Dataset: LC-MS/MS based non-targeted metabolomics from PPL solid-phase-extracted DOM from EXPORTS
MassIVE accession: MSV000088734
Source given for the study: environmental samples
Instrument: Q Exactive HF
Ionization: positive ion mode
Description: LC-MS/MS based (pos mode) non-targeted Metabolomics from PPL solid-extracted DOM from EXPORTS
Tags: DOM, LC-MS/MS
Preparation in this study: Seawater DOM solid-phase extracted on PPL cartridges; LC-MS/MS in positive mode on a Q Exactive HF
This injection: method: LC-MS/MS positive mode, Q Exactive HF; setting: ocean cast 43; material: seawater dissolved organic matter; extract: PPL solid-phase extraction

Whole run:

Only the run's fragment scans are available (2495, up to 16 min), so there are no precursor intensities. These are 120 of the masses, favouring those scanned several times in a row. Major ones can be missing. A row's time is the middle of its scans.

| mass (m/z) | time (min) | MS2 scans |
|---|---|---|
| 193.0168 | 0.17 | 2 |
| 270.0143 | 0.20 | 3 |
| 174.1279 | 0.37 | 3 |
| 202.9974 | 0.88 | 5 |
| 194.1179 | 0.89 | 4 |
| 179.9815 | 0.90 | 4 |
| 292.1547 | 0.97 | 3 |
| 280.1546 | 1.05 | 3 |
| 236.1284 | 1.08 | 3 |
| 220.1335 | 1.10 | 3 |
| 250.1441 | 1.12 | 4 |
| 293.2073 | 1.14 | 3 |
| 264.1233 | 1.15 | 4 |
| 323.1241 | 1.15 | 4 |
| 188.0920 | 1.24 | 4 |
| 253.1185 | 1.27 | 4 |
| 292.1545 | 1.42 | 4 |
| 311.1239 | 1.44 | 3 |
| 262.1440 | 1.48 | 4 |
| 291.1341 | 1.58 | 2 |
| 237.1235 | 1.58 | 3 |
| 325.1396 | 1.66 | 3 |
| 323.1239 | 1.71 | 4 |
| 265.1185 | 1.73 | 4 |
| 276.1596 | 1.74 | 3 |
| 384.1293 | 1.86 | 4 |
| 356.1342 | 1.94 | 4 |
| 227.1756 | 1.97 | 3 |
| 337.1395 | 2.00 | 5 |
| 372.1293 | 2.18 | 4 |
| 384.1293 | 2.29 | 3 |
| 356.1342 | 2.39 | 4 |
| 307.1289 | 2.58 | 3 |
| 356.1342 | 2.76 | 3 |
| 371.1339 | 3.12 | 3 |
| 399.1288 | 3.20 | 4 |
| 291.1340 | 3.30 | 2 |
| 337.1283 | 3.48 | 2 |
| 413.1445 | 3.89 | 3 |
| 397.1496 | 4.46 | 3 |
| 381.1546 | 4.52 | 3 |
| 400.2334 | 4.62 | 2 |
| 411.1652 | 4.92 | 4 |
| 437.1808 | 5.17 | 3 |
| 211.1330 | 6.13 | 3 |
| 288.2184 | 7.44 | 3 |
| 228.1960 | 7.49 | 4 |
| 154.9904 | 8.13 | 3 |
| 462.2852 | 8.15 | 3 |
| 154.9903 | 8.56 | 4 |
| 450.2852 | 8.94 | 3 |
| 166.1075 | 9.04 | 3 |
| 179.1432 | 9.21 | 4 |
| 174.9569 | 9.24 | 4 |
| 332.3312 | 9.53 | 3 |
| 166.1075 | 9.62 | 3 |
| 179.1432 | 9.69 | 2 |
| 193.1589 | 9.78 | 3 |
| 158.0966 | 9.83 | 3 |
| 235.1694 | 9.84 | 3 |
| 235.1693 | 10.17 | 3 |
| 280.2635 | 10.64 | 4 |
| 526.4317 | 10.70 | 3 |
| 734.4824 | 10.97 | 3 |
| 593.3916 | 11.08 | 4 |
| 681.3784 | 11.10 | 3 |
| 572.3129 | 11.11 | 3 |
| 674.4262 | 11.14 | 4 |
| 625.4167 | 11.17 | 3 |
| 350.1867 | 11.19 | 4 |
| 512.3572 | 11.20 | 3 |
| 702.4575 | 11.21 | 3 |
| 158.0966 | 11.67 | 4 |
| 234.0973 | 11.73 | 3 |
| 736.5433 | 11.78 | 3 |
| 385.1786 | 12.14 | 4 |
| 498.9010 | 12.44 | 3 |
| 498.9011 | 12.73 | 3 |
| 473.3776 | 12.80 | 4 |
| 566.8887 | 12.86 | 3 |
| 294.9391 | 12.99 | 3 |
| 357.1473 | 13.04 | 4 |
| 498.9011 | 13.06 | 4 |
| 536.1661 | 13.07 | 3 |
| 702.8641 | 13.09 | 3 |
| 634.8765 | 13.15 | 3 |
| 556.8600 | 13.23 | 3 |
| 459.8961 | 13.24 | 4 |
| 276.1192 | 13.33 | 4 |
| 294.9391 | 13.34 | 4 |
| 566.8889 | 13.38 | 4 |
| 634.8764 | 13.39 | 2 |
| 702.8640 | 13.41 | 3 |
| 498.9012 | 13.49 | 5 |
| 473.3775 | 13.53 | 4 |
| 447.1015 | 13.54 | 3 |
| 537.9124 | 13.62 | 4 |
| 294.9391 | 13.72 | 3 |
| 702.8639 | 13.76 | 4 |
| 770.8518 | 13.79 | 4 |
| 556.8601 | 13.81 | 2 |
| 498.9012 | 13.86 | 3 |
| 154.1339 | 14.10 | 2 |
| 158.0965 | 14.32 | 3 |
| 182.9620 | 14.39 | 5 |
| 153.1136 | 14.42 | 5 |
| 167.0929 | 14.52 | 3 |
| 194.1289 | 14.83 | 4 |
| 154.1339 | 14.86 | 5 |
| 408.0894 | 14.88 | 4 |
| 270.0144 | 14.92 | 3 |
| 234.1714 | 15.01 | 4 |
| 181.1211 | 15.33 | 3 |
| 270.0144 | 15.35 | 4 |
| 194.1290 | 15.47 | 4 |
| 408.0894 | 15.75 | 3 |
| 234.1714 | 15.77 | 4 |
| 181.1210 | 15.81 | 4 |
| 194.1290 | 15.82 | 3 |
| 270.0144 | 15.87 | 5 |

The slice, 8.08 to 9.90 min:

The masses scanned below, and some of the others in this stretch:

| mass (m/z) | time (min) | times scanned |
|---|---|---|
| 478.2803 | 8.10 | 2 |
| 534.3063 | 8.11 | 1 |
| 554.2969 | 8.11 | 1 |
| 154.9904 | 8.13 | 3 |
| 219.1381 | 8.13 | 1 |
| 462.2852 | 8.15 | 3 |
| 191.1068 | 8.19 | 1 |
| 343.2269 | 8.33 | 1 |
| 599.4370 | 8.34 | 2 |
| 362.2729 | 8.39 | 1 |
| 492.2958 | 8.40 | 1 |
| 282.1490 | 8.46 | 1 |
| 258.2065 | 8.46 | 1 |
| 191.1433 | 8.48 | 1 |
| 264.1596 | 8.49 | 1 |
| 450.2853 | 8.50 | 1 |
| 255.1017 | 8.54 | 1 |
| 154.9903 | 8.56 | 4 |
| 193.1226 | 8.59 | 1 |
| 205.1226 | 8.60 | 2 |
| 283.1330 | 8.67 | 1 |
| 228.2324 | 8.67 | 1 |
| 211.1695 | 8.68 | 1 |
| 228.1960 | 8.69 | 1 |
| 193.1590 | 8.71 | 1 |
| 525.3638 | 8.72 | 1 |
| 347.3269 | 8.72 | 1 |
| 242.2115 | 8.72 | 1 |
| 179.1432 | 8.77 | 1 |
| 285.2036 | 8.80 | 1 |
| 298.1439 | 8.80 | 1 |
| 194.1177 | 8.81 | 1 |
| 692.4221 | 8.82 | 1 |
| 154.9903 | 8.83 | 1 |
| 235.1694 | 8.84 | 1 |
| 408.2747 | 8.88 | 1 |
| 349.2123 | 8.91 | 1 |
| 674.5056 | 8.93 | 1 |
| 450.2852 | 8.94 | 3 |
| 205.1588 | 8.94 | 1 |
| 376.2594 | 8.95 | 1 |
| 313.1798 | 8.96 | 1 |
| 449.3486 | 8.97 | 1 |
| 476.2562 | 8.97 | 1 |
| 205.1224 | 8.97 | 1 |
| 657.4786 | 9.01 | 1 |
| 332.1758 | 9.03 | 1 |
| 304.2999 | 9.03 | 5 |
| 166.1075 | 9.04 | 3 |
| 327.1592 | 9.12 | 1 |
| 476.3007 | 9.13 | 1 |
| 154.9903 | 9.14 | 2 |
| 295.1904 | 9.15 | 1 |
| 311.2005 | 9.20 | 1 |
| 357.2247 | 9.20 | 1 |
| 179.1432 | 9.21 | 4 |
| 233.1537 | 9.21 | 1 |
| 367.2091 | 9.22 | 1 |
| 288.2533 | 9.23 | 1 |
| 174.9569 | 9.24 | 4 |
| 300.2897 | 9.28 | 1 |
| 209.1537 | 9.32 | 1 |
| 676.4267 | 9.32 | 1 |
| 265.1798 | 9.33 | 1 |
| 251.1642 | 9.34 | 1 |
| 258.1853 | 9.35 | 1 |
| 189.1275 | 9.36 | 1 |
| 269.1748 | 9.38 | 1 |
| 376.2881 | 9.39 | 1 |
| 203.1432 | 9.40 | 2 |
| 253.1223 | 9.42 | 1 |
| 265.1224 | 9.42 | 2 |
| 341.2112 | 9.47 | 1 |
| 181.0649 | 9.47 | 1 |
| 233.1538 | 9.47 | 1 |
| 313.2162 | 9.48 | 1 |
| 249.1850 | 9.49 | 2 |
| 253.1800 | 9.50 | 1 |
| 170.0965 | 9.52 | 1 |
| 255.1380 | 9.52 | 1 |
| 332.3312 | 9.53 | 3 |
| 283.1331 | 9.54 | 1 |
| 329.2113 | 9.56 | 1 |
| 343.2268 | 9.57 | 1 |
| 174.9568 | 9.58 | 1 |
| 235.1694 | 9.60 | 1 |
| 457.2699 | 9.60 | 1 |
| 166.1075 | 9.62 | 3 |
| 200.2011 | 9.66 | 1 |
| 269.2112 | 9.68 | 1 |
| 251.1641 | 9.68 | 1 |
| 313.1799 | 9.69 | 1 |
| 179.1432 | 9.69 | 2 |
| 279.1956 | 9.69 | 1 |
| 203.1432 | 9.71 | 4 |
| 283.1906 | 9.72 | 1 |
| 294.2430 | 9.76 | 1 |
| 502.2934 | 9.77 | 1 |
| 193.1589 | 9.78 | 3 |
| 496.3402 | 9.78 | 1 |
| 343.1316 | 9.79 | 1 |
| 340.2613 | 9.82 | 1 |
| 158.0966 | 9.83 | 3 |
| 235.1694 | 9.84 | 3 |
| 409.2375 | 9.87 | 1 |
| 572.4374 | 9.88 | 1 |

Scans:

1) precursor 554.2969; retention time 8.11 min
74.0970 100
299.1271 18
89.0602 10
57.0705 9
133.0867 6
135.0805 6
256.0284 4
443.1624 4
Low-mass fragments fit 135.0805 C9H11O+, 133.0867 C6H13O3+, 89.0602 C4H9O2+, 74.0970 C4H12N+, 57.0705 C4H9+. No confident formula. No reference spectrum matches.

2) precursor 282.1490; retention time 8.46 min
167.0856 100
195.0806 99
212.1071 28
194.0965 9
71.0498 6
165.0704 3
Ion C18H20NO2+, likely [M+H]+ of C18H19NO2; structure open.
Chance of each structure for C18H19NO2 [M+H]+: 7% CCCC(=O)NC(C(=O)c1ccccc1)c1ccccc1 (in silico); 5% 2-methyl-N-(2-oxo-1,2-diphenylethyl)propanamide, CC(C)C(=O)NC(C(=O)c1ccccc1)c1ccccc1; 88% something else
Assigned peaks: 212.1071: C14H14NO+ (loss of C4H6O); 195.0806: C14H11O+ (loss of C4H9NO); 194.0965: C14H12N+ (loss of C4H8O2); 167.0856: C13H11+; 71.0498: C4H7O+

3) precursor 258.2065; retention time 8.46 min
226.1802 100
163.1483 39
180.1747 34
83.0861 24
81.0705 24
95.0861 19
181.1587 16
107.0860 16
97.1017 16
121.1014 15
Ion C14H28NO3+, likely [M+H]+ of C14H27NO3; structure open. Class: Fatty Acyls.
Chance of each structure for C14H27NO3 [M+H]+: 9% COC(=O)CCCCCCCCCCCC(N)=O (in silico); 3% 14-amino-14-oxotetradecanoic acid, NC(=O)CCCCCCCCCCCCC(=O)O (in silico); 88% something else
Assigned peaks: 226.1802: C13H24NO2+ (loss of CH4O); 181.1587: C12H21O+ (loss of C2H7NO2); 180.1747: C12H22N+ (loss of C2H6O3); 163.1483: C12H19+; 121.1014: C9H13+; 107.0860: C8H11+; 97.1017: C7H13+; 95.0861: C7H11+; 83.0861: C6H11+; 81.0705: C6H9+

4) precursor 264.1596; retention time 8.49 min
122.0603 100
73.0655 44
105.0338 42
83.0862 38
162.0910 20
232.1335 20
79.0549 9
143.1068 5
Ion C15H22NO3+, likely [M+H]+ of C15H21NO3; structure open. Class: Benzene and substituted derivatives.
Chance of each structure for C15H21NO3 [M+H]+: 19% COC(=O)C(C)(C)C(C)(C)NC(=O)c1ccccc1 (in silico); 81% something else
Assigned peaks: 232.1335: C14H18NO2+ (loss of CH4O); 162.0910: C10H12NO+; 143.1068: C8H15O2+; 122.0603: C7H8NO+; 105.0338: C7H5O+; 83.0862: C6H11+; 79.0549: C6H7+; 73.0655: C4H9O+

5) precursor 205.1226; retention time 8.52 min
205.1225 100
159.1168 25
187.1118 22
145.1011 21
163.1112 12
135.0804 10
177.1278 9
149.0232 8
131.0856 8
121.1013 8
Ion formula C13H17O2+; adduct and structure open.
Assigned peaks: 205.1225: C13H17O2+ precursor; 187.1118: C13H15O+ (loss of H2O); 177.1278: C12H17O+ (loss of CO); 159.1168: C12H15+ (loss of CH2O2); 145.1011: C11H13+ (loss of C2H4O2); 135.0804: C9H11O+ (loss of C4H6O); 131.0856: C10H11+ (loss of C3H6O2); 121.1013: C9H13+ (loss of C4H4O2)

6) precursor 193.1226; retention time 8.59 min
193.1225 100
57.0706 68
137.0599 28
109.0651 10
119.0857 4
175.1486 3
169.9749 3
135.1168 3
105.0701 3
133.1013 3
Ion C12H17O2+, likely [M+H]+ of C12H16O2; structure open. Class: Benzene and substituted derivatives.
Chance of each structure for C12H16O2 [M+H]+: 10% 3-tert-butyl-4-methoxybenzaldehyde, COc1ccc(C=O)cc1C(C)(C)C; 5% 5-tert-butyl-2-methoxybenzaldehyde, COc1ccc(C(C)(C)C)cc1C=O; 85% something else
Assigned peaks: 193.1225: C12H17O2+ precursor; 137.0599: C8H9O2+ (loss of C4H8); 119.0857: C9H11+ (loss of C3H6O2); 109.0651: C7H9O+ (loss of C5H8O); 57.0706: C4H9+

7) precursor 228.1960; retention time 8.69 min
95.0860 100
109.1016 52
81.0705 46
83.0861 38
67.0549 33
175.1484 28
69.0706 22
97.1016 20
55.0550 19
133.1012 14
Ion formula C13H26NO2+; adduct and structure open. Class: Fatty Acyls.
Assigned peaks: 175.1484: C13H19+ (loss of 2 H2O + NH3); 133.1012: C10H13+; 109.1016: C8H13+; 97.1016: C7H13+; 95.0860: C7H11+; 83.0861: C6H11+; 81.0705: C6H9+; 69.0706: C5H9+; 67.0549: C5H7+; 55.0550: C4H7+

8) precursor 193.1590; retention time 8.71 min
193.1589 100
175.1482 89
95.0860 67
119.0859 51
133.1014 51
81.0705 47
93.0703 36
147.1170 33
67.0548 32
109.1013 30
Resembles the [M+H-2H2O]+ spectrum of 12-Hydroxy lauric acid (O=C(O)CCCCCCCCCCCO, m/z 181.1587); the precursor differs by +C. Ion formula C13H21O+.
Assigned peaks: 193.1589: C13H21O+ precursor; 175.1482: C13H19+ (loss of H2O); 147.1170: C11H15+ (loss of C2H6O); 133.1014: C10H13+ (loss of C3H8O); 119.0859: C9H11+ (loss of C4H10O); 109.1013: C8H13+ (loss of C5H8O); 95.0860: C7H11+ (loss of C6H10O); 93.0703: C7H9+; 81.0705: C6H9+; 67.0548: C5H7+

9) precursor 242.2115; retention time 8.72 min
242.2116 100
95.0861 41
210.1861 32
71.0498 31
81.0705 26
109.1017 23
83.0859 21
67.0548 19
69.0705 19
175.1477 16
Ion formula C14H28NO2+; adduct and structure open.
Assigned peaks: 242.2116: C14H28NO2+ precursor; 210.1861: C13H24NO+ (loss of CH4O); 109.1017: C8H13+; 95.0861: C7H11+; 83.0859: C6H11+; 81.0705: C6H9+; 71.0498: C4H7O+; 69.0705: C5H9+; 67.0548: C5H7+

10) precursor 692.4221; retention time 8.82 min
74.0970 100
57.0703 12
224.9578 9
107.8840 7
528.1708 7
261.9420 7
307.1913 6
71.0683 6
Low-mass fragments fit 74.0970 C4H12N+, 57.0703 C4H9+. No confident formula. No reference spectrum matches.

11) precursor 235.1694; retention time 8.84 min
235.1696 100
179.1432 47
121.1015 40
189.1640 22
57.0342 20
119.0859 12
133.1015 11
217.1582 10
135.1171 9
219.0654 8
Ion formula C15H23O2+; adduct and structure open.
Assigned peaks: 235.1696: C15H23O2+ precursor; 189.1640: C14H21+ (loss of CH2O2); 179.1432: C12H19O+ (loss of C3H4O); 135.1171: C10H15+; 133.1015: C10H13+; 121.1015: C9H13+; 119.0859: C9H11+; 57.0342: C3H5O+

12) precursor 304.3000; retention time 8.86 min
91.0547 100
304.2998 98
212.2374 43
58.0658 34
Benzododecinium, CCCCCCCCCCCC[N+](C)(C)Cc1ccccc1 or a close isomer (C21H38N, [M]+). Class: Benzene and substituted derivatives.
Assigned peaks: 304.2998: C21H38N+ precursor; 212.2374: C14H30N+ (loss of C7H8); 91.0547: C7H7+; 58.0658: C3H8N+

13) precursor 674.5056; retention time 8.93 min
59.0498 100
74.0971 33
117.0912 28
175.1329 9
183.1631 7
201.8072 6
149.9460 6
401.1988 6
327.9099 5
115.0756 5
Ion formula C33H72NO12+; adduct and structure open. Class: Organooxygen compounds.
Assigned peaks: 175.1329: C9H19O3+; 117.0912: C6H13O2+; 115.0756: C6H11O2+; 59.0498: C3H7O+

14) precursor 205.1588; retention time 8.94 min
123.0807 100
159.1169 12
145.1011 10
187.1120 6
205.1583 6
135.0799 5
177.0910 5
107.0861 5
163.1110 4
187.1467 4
Ion formula C14H21O+; adduct and structure open.
Assigned peaks: 205.1583: C14H21O+ precursor; 159.1169: C12H15+ (loss of C2H6O); 145.1011: C11H13+ (loss of C3H8O); 123.0807: C8H11O+ (loss of C6H10); 107.0861: C8H11+ (loss of C6H10O)

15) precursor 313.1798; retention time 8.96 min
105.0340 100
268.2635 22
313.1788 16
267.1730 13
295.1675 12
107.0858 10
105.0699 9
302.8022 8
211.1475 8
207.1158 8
Ion formula C20H25O3+; adduct and structure open.
Chance of each structure for C20H24O3 [M+H]+: 12% 3-(4-tert-butylcyclohexyl)-4-hydroxynaphthalene-1,2-dione, CC(C)(C)C1CCC(C2=C(O)c3ccccc3C(=O)C2=O)CC1; 88% something else
Assigned peaks: 313.1788: C20H25O3+ precursor; 107.0858: C8H11+; 105.0699: C8H9+; 105.0340: C7H5O+

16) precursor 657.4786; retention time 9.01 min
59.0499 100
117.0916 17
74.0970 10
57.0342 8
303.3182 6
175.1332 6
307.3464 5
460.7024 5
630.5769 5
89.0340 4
PPG (11), CC(O)COC(C)COC(C)COC(C)COC(C)COC(C)COC(C)COC(C)COC(C)COC(C)COC(C)CO; C33H68O12, [M+H]+. No standard was run. Class: Organooxygen compounds.
Chance of each structure for C33H68O12 [M+H]+: 95% PPG (11), CC(O)COC(C)COC(C)COC(C)COC(C)COC(C)COC(C)COC(C)COC(C)COC(C)COC(C)CO; 5% something else
Assigned peaks: 175.1332: C9H19O3+; 117.0916: C6H13O2+; 59.0499: C3H7O+; 57.0342: C3H5O+

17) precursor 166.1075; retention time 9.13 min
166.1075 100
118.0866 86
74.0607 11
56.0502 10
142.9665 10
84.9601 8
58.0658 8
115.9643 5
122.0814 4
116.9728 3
Ion formula C6H16NO4+; adduct and structure open.
Chance of each structure for C6H15NO4 [M+H]+: 48% 2-hydroxy-N,N-bis(2-hydroxyethyl)ethanamine oxide, [O-][N+](CCO)(CCO)CCO; 52% something else
Assigned peaks: 166.1075: C6H16NO4+ precursor; 122.0814: C4H12NO3+ (loss of C2H4O); 118.0866: C5H12NO2+ (loss of CH4O2); 74.0607: C3H8NO+ (loss of C3H8O3); 58.0658: C3H8N+; 56.0502: C3H6N+

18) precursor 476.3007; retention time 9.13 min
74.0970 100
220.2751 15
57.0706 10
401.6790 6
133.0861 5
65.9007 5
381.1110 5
Tentative composition C27H42NO6+.
Assigned peaks: 57.0706: C4H9+

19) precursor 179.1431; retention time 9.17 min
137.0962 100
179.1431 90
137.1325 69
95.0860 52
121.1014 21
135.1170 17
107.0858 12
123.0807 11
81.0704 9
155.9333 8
Ion C12H19O+, likely [M+H]+ of C12H18O; structure open.
Assigned peaks: 179.1431: C12H19O+ precursor; 137.1325: C10H17+ (loss of C2H2O); 137.0962: C9H13O+ (loss of C3H6); 135.1170: C10H15+ (loss of C2H4O); 123.0807: C8H11O+ (loss of C4H8); 121.1014: C9H13+ (loss of C3H6O); 107.0858: C8H11+ (loss of C4H8O); 95.0860: C7H11+ (loss of C5H8O); 81.0704: C6H9+ (loss of C6H10O)

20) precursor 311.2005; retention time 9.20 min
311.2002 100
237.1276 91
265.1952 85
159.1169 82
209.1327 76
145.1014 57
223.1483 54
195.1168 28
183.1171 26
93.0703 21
Ion formula C21H27O2+; adduct and structure open.
Assigned peaks: 311.2002: C21H27O2+ precursor; 265.1952: C20H25+ (loss of CH2O2); 237.1276: C17H17O+ (loss of C4H10O); 223.1483: C17H19+ (loss of C4H8O2); 209.1327: C16H17+; 195.1168: C15H15+; 183.1171: C14H15+; 159.1169: C12H15+; 145.1014: C11H13+; 93.0703: C7H9+

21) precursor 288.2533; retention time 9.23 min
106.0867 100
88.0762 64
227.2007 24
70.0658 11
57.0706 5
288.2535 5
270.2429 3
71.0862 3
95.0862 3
Neutral formula C16H33NO3 ([M+H]+); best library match Lauryl diethanolamide, SMILES CCCCCCCCCCCC(=O)N(CCO)CCO. Branching and double-bond position are not determined by this spectrum. (Fatty Acyls).
Assigned peaks: 288.2535: C16H34NO3+ precursor; 270.2429: C16H32NO2+ (loss of H2O); 227.2007: C14H27O2+ (loss of C2H7NO); 106.0867: C4H12NO2+; 95.0862: C7H11+; 88.0762: C4H10NO+; 71.0862: C5H11+; 70.0658: C4H8N+; 57.0706: C4H9+

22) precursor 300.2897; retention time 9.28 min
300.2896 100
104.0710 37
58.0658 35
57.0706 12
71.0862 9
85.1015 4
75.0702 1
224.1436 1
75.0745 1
Ion formula C18H38NO2+; adduct and structure open.
Chance of each structure: 6% laurcetium, CCCCCCCCCCCC[N+](C)(C)CC(=O)OCC as [M]+; 4% carboxymethyl-dimethyl-tetradecylazanium, CCCCCCCCCCCCCC[N+](C)(C)CC(=O)O as [M+H]+; 90% something else
Assigned peaks: 300.2896: C18H38NO2+ precursor; 104.0710: C4H10NO2+; 85.1015: C6H13+; 71.0862: C5H11+; 58.0658: C3H8N+; 57.0706: C4H9+

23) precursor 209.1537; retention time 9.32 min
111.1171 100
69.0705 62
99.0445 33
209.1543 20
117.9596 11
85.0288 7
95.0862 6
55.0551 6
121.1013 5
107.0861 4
Ion formula C13H21O2+; adduct and structure open.
Assigned peaks: 209.1543: C13H21O2+ precursor; 121.1013: C9H13+ (loss of C4H8O2); 111.1171: C8H15+ (loss of C5H6O2); 107.0861: C8H11+; 99.0445: C5H7O2+; 95.0862: C7H11+; 85.0288: C4H5O2+; 69.0705: C5H9+; 55.0551: C4H7+

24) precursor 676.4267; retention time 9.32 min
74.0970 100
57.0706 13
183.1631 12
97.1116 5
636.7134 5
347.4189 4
Low-mass fragments fit 74.0970 C4H12N+. Candidate ion formulas, none certain: C34H62NO12+ 0.13. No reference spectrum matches.

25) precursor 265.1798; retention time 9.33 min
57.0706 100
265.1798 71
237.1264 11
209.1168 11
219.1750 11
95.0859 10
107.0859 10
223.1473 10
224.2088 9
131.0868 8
Ion C16H25O3+, likely [M+H]+ of C16H24O3; structure open.
Chance of each structure for C16H24O3 [M+H]+: 13% 2-(3,5-ditert-butyl-4-hydroxyphenyl)acetic acid, CC(C)(C)c1cc(CC(=O)O)cc(C(C)(C)C)c1O; 3% 1-(3,5-ditert-butyl-4-hydroxyphenyl)-2-hydroxyethanone, CC(C)(C)c1cc(C(=O)CO)cc(C(C)(C)C)c1O (in silico); 84% something else
Assigned peaks: 265.1798: C16H25O3+ precursor; 219.1750: C15H23O+ (loss of CH2O2); 131.0868: C10H11+; 107.0859: C8H11+; 95.0859: C7H11+; 57.0706: C4H9+

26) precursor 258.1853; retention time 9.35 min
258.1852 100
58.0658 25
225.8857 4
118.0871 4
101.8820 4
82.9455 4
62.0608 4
Ion C17H24NO+, likely [M+H]+ of C17H23NO; structure open.
Chance of each structure for C17H23NO [M+H]+: 11% Pirandamine, CN(C)CCC1(C)OCCC2=C1Cc1ccccc12; 89% something else
Assigned peaks: 258.1852: C17H24NO+ precursor; 62.0608: C2H8NO+; 58.0658: C3H8N+

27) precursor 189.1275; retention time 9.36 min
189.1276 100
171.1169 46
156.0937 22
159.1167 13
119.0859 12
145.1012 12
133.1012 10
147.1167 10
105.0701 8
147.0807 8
Ion formula C13H17O+; adduct and structure open.
Assigned peaks: 189.1276: C13H17O+ precursor; 171.1169: C13H15+ (loss of H2O); 159.1167: C12H15+ (loss of CH2O); 156.0937: C12H12+•; 147.1167: C11H15+ (loss of C2H2O); 147.0807: C10H11O+ (loss of C3H6); 145.1012: C11H13+ (loss of C2H4O); 133.1012: C10H13+ (loss of C3H4O); 119.0859: C9H11+ (loss of C4H6O); 105.0701: C8H9+ (loss of C5H8O)

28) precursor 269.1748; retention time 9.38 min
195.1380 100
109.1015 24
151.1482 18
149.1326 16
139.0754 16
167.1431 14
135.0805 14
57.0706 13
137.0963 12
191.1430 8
Ion C15H25O4+, likely [M+H]+ of C15H24O4; structure open.
Assigned peaks: 195.1380: C12H19O2+ (loss of C3H6O2); 191.1430: C13H19O+ (loss of C2H6O3); 167.1431: C11H19O+; 151.1482: C11H19+; 149.1326: C11H17+; 139.0754: C8H11O2+; 137.0963: C9H13O+; 135.0805: C9H11O+; 109.1015: C8H13+; 57.0706: C4H9+

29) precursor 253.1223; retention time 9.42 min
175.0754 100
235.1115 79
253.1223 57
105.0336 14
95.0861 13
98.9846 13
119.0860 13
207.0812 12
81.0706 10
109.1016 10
Ion C17H17O2+, likely [M+H]+ of C17H16O2; structure open.
Assigned peaks: 253.1223: C17H17O2+ precursor; 207.0812: C15H11O+ (loss of C2H6O); 175.0754: C11H11O2+ (loss of C6H6); 119.0860: C9H11+; 105.0336: C7H5O+; 95.0861: C7H11+; 81.0706: C6H9+

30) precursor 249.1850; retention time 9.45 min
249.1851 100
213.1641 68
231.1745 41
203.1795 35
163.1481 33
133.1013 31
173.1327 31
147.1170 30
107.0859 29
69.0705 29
Ion formula C16H25O2+; adduct and structure open.
Assigned peaks: 249.1851: C16H25O2+ precursor; 231.1745: C16H23O+ (loss of H2O); 213.1641: C16H21+ (loss of 2 H2O); 203.1795: C15H23+ (loss of CH2O2); 173.1327: C13H17+ (loss of C3H8O2); 163.1481: C12H19+ (loss of C4H6O2); 147.1170: C11H15+; 133.1013: C10H13+; 107.0859: C8H11+; 69.0705: C5H9+

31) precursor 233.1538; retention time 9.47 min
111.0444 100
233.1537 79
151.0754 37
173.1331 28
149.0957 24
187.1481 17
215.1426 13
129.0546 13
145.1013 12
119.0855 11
Ion formula C15H21O2+; adduct and structure open.
Assigned peaks: 233.1537: C15H21O2+ precursor; 187.1481: C14H19+ (loss of CH2O2); 173.1331: C13H17+ (loss of C2H4O2); 151.0754: C9H11O2+ (loss of C6H10); 149.0957: C10H13O+ (loss of C5H8O); 145.1013: C11H13+ (loss of C4H8O2); 119.0855: C9H11+; 111.0444: C6H7O2+

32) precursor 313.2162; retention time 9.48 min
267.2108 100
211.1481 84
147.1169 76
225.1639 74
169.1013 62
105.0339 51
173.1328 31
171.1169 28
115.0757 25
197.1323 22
Ion formula C21H29O2+; adduct and structure open. Class: Prenol lipids.
Assigned peaks: 267.2108: C20H27+ (loss of CH2O2); 225.1639: C17H21+ (loss of C4H8O2); 211.1481: C16H19+; 197.1323: C15H17+; 173.1328: C13H17+; 171.1169: C13H15+; 169.1013: C13H13+; 147.1169: C11H15+; 115.0757: C6H11O2+; 105.0339: C7H5O+

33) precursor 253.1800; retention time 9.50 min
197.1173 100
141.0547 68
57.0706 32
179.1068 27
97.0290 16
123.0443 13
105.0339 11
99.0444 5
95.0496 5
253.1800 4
Ion C15H25O3+, likely [M+H]+ of C15H24O3; structure open.
Chance of each structure for C15H24O3 [M+H]+: 9% 5,7-ditert-butyl-8-oxabicyclo[3.2.1]octane-3,6-dione, CC(C)(C)C1C(=O)C2(C(C)(C)C)CC(=O)CC1O2; 4% CC(C)(C)CC(=O)C=CC=CC(=O)OC(C)(C)C (in silico); 87% something else
Assigned peaks: 253.1800: C15H25O3+ precursor; 197.1173: C11H17O3+ (loss of C4H8); 179.1068: C11H15O2+ (loss of C4H10O); 141.0547: C7H9O3+; 123.0443: C7H7O2+; 105.0339: C7H5O+; 99.0444: C5H7O2+; 97.0290: C5H5O2+; 95.0496: C6H7O+; 57.0706: C4H9+

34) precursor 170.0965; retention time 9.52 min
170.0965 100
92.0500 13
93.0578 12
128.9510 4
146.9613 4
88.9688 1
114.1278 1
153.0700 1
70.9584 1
Ion formula C12H12N+; adduct and structure open. Class: Benzene and substituted derivatives.
Assigned peaks: 170.0965: C12H12N+ precursor; 153.0700: C12H9+ (loss of NH3); 93.0578: C6H7N+•; 92.0500: C6H6N+ (loss of C6H6)

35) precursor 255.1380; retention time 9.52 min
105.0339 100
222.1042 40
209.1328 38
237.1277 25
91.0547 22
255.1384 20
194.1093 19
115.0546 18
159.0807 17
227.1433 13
Ion formula C17H19O2+; adduct and structure open.
Assigned peaks: 255.1384: C17H19O2+ precursor; 237.1277: C17H17O+ (loss of H2O); 227.1433: C16H19O+ (loss of CO); 222.1042: C16H14O+•; 209.1328: C16H17+ (loss of CH2O2); 194.1093: C15H14+•; 159.0807: C11H11O+ (loss of C6H8O); 115.0546: C9H7+; 105.0339: C7H5O+; 91.0547: C7H7+

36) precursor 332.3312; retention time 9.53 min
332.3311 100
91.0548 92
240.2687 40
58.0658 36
Benzyl-dimethyl-tetradecylammonium, CCCCCCCCCCCCCC[N+](C)(C)Cc1ccccc1 or a close isomer (C23H42N, [M]+). Class: Benzene and substituted derivatives.
Assigned peaks: 332.3311: C23H42N+ precursor; 240.2687: C16H34N+ (loss of C7H8); 91.0548: C7H7+; 58.0658: C3H8N+

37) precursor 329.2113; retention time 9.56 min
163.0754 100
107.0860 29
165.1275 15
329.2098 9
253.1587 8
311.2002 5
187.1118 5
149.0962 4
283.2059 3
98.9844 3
Ion formula C21H29O3+; adduct and structure open.
Assigned peaks: 329.2098: C21H29O3+ precursor; 253.1587: C18H21O+ (loss of C3H8O2); 187.1118: C13H15O+; 165.1275: C11H17O+; 163.0754: C10H11O2+; 107.0860: C8H11+

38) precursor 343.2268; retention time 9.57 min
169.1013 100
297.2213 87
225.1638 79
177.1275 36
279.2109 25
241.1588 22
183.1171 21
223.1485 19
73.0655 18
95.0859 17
Ion formula C22H31O3+; adduct and structure open.
Assigned peaks: 279.2109: C21H27+ (loss of CH2O2 + H2O); 241.1588: C17H21O+; 225.1638: C17H21+; 223.1485: C17H19+; 183.1171: C14H15+; 177.1275: C12H17O+; 169.1013: C13H13+; 95.0859: C7H11+; 73.0655: C4H9O+

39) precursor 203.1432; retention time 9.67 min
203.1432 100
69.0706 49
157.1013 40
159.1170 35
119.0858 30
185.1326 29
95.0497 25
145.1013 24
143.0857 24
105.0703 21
Ion formula C14H19O+; adduct and structure open.
Assigned peaks: 203.1432: C14H19O+ precursor; 185.1326: C14H17+ (loss of H2O); 159.1170: C12H15+ (loss of C2H4O); 157.1013: C12H13+ (loss of C2H6O); 145.1013: C11H13+ (loss of C3H6O); 143.0857: C11H11+ (loss of C3H8O); 119.0858: C9H11+ (loss of C5H8O); 105.0703: C8H9+ (loss of C6H10O); 95.0497: C6H7O+; 69.0706: C5H9+

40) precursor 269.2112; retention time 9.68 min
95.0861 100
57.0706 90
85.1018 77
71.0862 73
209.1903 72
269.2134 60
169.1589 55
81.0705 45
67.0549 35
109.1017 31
Ion formula C16H29O3+; adduct and structure open.
Assigned peaks: 269.2134: C16H29O3+ precursor; 209.1903: C14H25O+ (loss of C2H4O2); 169.1589: C11H21O+; 109.1017: C8H13+; 95.0861: C7H11+; 85.1018: C6H13+; 81.0705: C6H9+; 71.0862: C5H11+; 67.0549: C5H7+; 57.0706: C4H9+

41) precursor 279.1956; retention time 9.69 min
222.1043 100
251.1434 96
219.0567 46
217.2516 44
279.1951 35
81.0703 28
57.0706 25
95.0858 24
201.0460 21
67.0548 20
Ion formula C17H27O3+; adduct and structure open.

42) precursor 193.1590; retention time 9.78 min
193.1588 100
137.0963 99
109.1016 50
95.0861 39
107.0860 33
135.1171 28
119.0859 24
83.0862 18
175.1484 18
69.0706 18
Ion C13H21O+, likely [M+H]+ of C13H20O; structure open.
Chance of each structure for C13H20O [M+H]+: 29% beta-ionone, CC(=O)C=CC1=C(C)CCCC1(C)C; 4% 2-methyl-3-(2,6,6-trimethylcyclohex-2-en-1-yl)prop-2-enal, CC(C=O)=CC1C(C)=CCCC1(C)C; 4% 3a,6-dimethyl-6a-propan-2-yl-3,4-dihydro-1H-pentalen-2-one, CC1=CCC2(C)CC(=O)CC12C(C)C; 3% CC(C)=C1CCC2(C)CC(=O)CC12C; 60% something else
Assigned peaks: 193.1588: C13H21O+ precursor; 175.1484: C13H19+ (loss of H2O); 137.0963: C9H13O+ (loss of C4H8); 135.1171: C10H15+ (loss of C3H6O); 119.0859: C9H11+ (loss of C4H10O); 109.1016: C8H13+ (loss of C5H8O); 107.0860: C8H11+ (loss of C5H10O); 95.0861: C7H11+ (loss of C6H10O); 83.0862: C6H11+; 69.0706: C5H9+

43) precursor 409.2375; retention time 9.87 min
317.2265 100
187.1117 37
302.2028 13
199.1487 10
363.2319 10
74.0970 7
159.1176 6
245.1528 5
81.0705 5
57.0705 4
Ion formula C26H33O4+; adduct and structure open.

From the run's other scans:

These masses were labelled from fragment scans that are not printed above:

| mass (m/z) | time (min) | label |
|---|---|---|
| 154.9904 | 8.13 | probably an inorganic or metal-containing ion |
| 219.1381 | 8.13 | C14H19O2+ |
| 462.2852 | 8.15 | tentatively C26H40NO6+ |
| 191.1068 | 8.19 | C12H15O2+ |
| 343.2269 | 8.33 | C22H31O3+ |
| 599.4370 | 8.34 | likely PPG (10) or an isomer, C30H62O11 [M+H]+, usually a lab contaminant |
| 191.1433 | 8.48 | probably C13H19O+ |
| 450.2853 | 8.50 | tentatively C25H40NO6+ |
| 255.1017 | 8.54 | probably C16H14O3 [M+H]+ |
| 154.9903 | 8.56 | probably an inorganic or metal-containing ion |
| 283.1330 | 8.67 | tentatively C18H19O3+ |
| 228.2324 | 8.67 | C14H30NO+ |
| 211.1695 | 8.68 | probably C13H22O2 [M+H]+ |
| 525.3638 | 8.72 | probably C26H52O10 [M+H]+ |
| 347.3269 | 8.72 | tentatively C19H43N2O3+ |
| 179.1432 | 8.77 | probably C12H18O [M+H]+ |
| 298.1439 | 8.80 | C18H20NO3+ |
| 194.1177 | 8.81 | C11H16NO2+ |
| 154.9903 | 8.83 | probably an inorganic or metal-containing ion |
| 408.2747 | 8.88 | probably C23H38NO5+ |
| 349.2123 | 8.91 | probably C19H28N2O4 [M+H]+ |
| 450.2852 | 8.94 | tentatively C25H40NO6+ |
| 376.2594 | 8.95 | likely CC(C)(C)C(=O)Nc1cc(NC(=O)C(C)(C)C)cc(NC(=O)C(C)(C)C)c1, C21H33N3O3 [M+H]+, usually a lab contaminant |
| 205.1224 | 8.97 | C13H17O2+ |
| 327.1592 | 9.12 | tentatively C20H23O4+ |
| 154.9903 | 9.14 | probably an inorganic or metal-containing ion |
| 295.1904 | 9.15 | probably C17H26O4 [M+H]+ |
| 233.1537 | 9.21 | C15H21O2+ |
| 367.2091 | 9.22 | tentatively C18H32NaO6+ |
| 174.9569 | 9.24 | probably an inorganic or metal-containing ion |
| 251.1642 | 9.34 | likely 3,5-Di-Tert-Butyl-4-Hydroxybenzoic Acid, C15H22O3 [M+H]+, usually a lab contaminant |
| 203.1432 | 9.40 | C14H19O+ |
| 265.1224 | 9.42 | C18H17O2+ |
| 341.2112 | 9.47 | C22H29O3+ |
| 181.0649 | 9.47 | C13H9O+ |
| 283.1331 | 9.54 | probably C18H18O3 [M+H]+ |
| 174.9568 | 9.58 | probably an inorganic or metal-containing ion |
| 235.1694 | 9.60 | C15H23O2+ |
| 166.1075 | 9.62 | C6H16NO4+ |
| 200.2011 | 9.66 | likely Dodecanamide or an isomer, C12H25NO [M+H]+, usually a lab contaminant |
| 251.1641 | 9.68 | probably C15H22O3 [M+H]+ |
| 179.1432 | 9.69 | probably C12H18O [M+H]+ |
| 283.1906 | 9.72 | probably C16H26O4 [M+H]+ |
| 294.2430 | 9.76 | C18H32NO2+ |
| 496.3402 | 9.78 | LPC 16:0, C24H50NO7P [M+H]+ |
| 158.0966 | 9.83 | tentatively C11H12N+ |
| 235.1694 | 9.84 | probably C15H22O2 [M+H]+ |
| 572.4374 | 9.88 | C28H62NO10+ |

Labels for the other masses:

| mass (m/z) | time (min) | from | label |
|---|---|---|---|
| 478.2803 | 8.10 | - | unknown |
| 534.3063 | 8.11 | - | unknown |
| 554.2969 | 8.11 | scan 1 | unknown |
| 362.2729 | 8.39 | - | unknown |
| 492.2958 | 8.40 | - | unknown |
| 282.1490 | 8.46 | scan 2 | probably C18H19NO2 [M+H]+ |
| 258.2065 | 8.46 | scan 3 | probably C14H27NO3 [M+H]+ |
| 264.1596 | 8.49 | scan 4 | probably C15H21NO3 [M+H]+ |
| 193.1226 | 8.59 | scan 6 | probably C12H16O2 [M+H]+ |
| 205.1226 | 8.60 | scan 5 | C13H17O2+ |
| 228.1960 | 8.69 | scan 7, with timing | probably [M+NH4]+ of the molecule that gives 211.1695 (C13H22O2) |
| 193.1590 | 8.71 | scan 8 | C13H21O+ |
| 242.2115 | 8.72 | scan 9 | C14H28NO2+ |
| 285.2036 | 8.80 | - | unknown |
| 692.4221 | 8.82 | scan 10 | unknown |
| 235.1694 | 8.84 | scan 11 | C15H23O2+ |
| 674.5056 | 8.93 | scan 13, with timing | probably [M+NH4]+ of the molecule that gives 657.4786 (PPG (11)), usually a lab contaminant |
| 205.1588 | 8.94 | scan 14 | C14H21O+ |
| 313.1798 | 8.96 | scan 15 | C20H25O3+ |
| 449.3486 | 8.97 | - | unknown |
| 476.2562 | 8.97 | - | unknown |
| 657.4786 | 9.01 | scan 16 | PPG (11), C33H68O12 [M+H]+, usually a lab contaminant |
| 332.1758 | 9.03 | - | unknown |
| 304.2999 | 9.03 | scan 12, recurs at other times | Benzododecinium or an isomer, C21H38N [M]+, usually a lab contaminant (perhaps background, or a peak's tail) |
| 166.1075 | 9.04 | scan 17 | C6H16NO4+ |
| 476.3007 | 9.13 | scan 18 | tentatively C27H42NO6+ |
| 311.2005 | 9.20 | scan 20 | C21H27O2+ |
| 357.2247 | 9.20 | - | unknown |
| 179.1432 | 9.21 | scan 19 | probably C12H18O [M+H]+ |
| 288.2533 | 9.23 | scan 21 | putatively Lauryl diethanolamide or an isomer, C16H33NO3 [M+H]+, usually a lab contaminant |
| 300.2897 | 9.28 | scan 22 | C18H38NO2+ |
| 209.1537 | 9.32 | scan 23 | C13H21O2+ |
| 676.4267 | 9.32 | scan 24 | unknown |
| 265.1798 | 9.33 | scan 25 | probably C16H24O3 [M+H]+ |
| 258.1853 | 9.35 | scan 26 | probably C17H23NO [M+H]+ |
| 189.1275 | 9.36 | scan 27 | C13H17O+ |
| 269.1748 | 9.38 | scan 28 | probably C15H24O4 [M+H]+ |
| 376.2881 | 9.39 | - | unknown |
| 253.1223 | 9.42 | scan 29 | probably C17H16O2 [M+H]+ |
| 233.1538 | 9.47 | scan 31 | C15H21O2+ |
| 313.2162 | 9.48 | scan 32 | C21H29O2+ |
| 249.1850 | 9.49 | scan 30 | C16H25O2+ |
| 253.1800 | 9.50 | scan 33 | probably C15H24O3 [M+H]+ |
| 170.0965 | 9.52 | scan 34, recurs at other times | C12H12N+ (perhaps background, or a peak's tail) |
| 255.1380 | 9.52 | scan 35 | C17H19O2+ |
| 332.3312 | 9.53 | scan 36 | Benzyl-dimethyl-tetradecylammonium or an isomer, C23H42N [M]+, usually a lab contaminant |
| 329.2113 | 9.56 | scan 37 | C21H29O3+ |
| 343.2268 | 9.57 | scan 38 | C22H31O3+ |
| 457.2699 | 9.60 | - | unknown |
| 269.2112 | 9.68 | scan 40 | C16H29O3+ |
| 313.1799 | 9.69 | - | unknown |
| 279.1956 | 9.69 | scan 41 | probably C17H27O3+ |
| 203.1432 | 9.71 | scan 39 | C14H19O+ |
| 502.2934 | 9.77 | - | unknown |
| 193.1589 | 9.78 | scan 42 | probably C13H20O [M+H]+ |
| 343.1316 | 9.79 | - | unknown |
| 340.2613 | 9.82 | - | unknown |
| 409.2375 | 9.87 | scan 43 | probably C26H33O4+ |

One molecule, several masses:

- At 8.68 min, 2 masses probably come from one molecule, C13H22O2: 211.1695 [M+H]+ and 228.1960 [M+NH4]+.
- At 9.01 min, 2 masses probably come from one molecule, PPG (11) (C33H68O12), usually a lab contaminant: 657.4786 [M+H]+ and 674.5056 [M+NH4]+.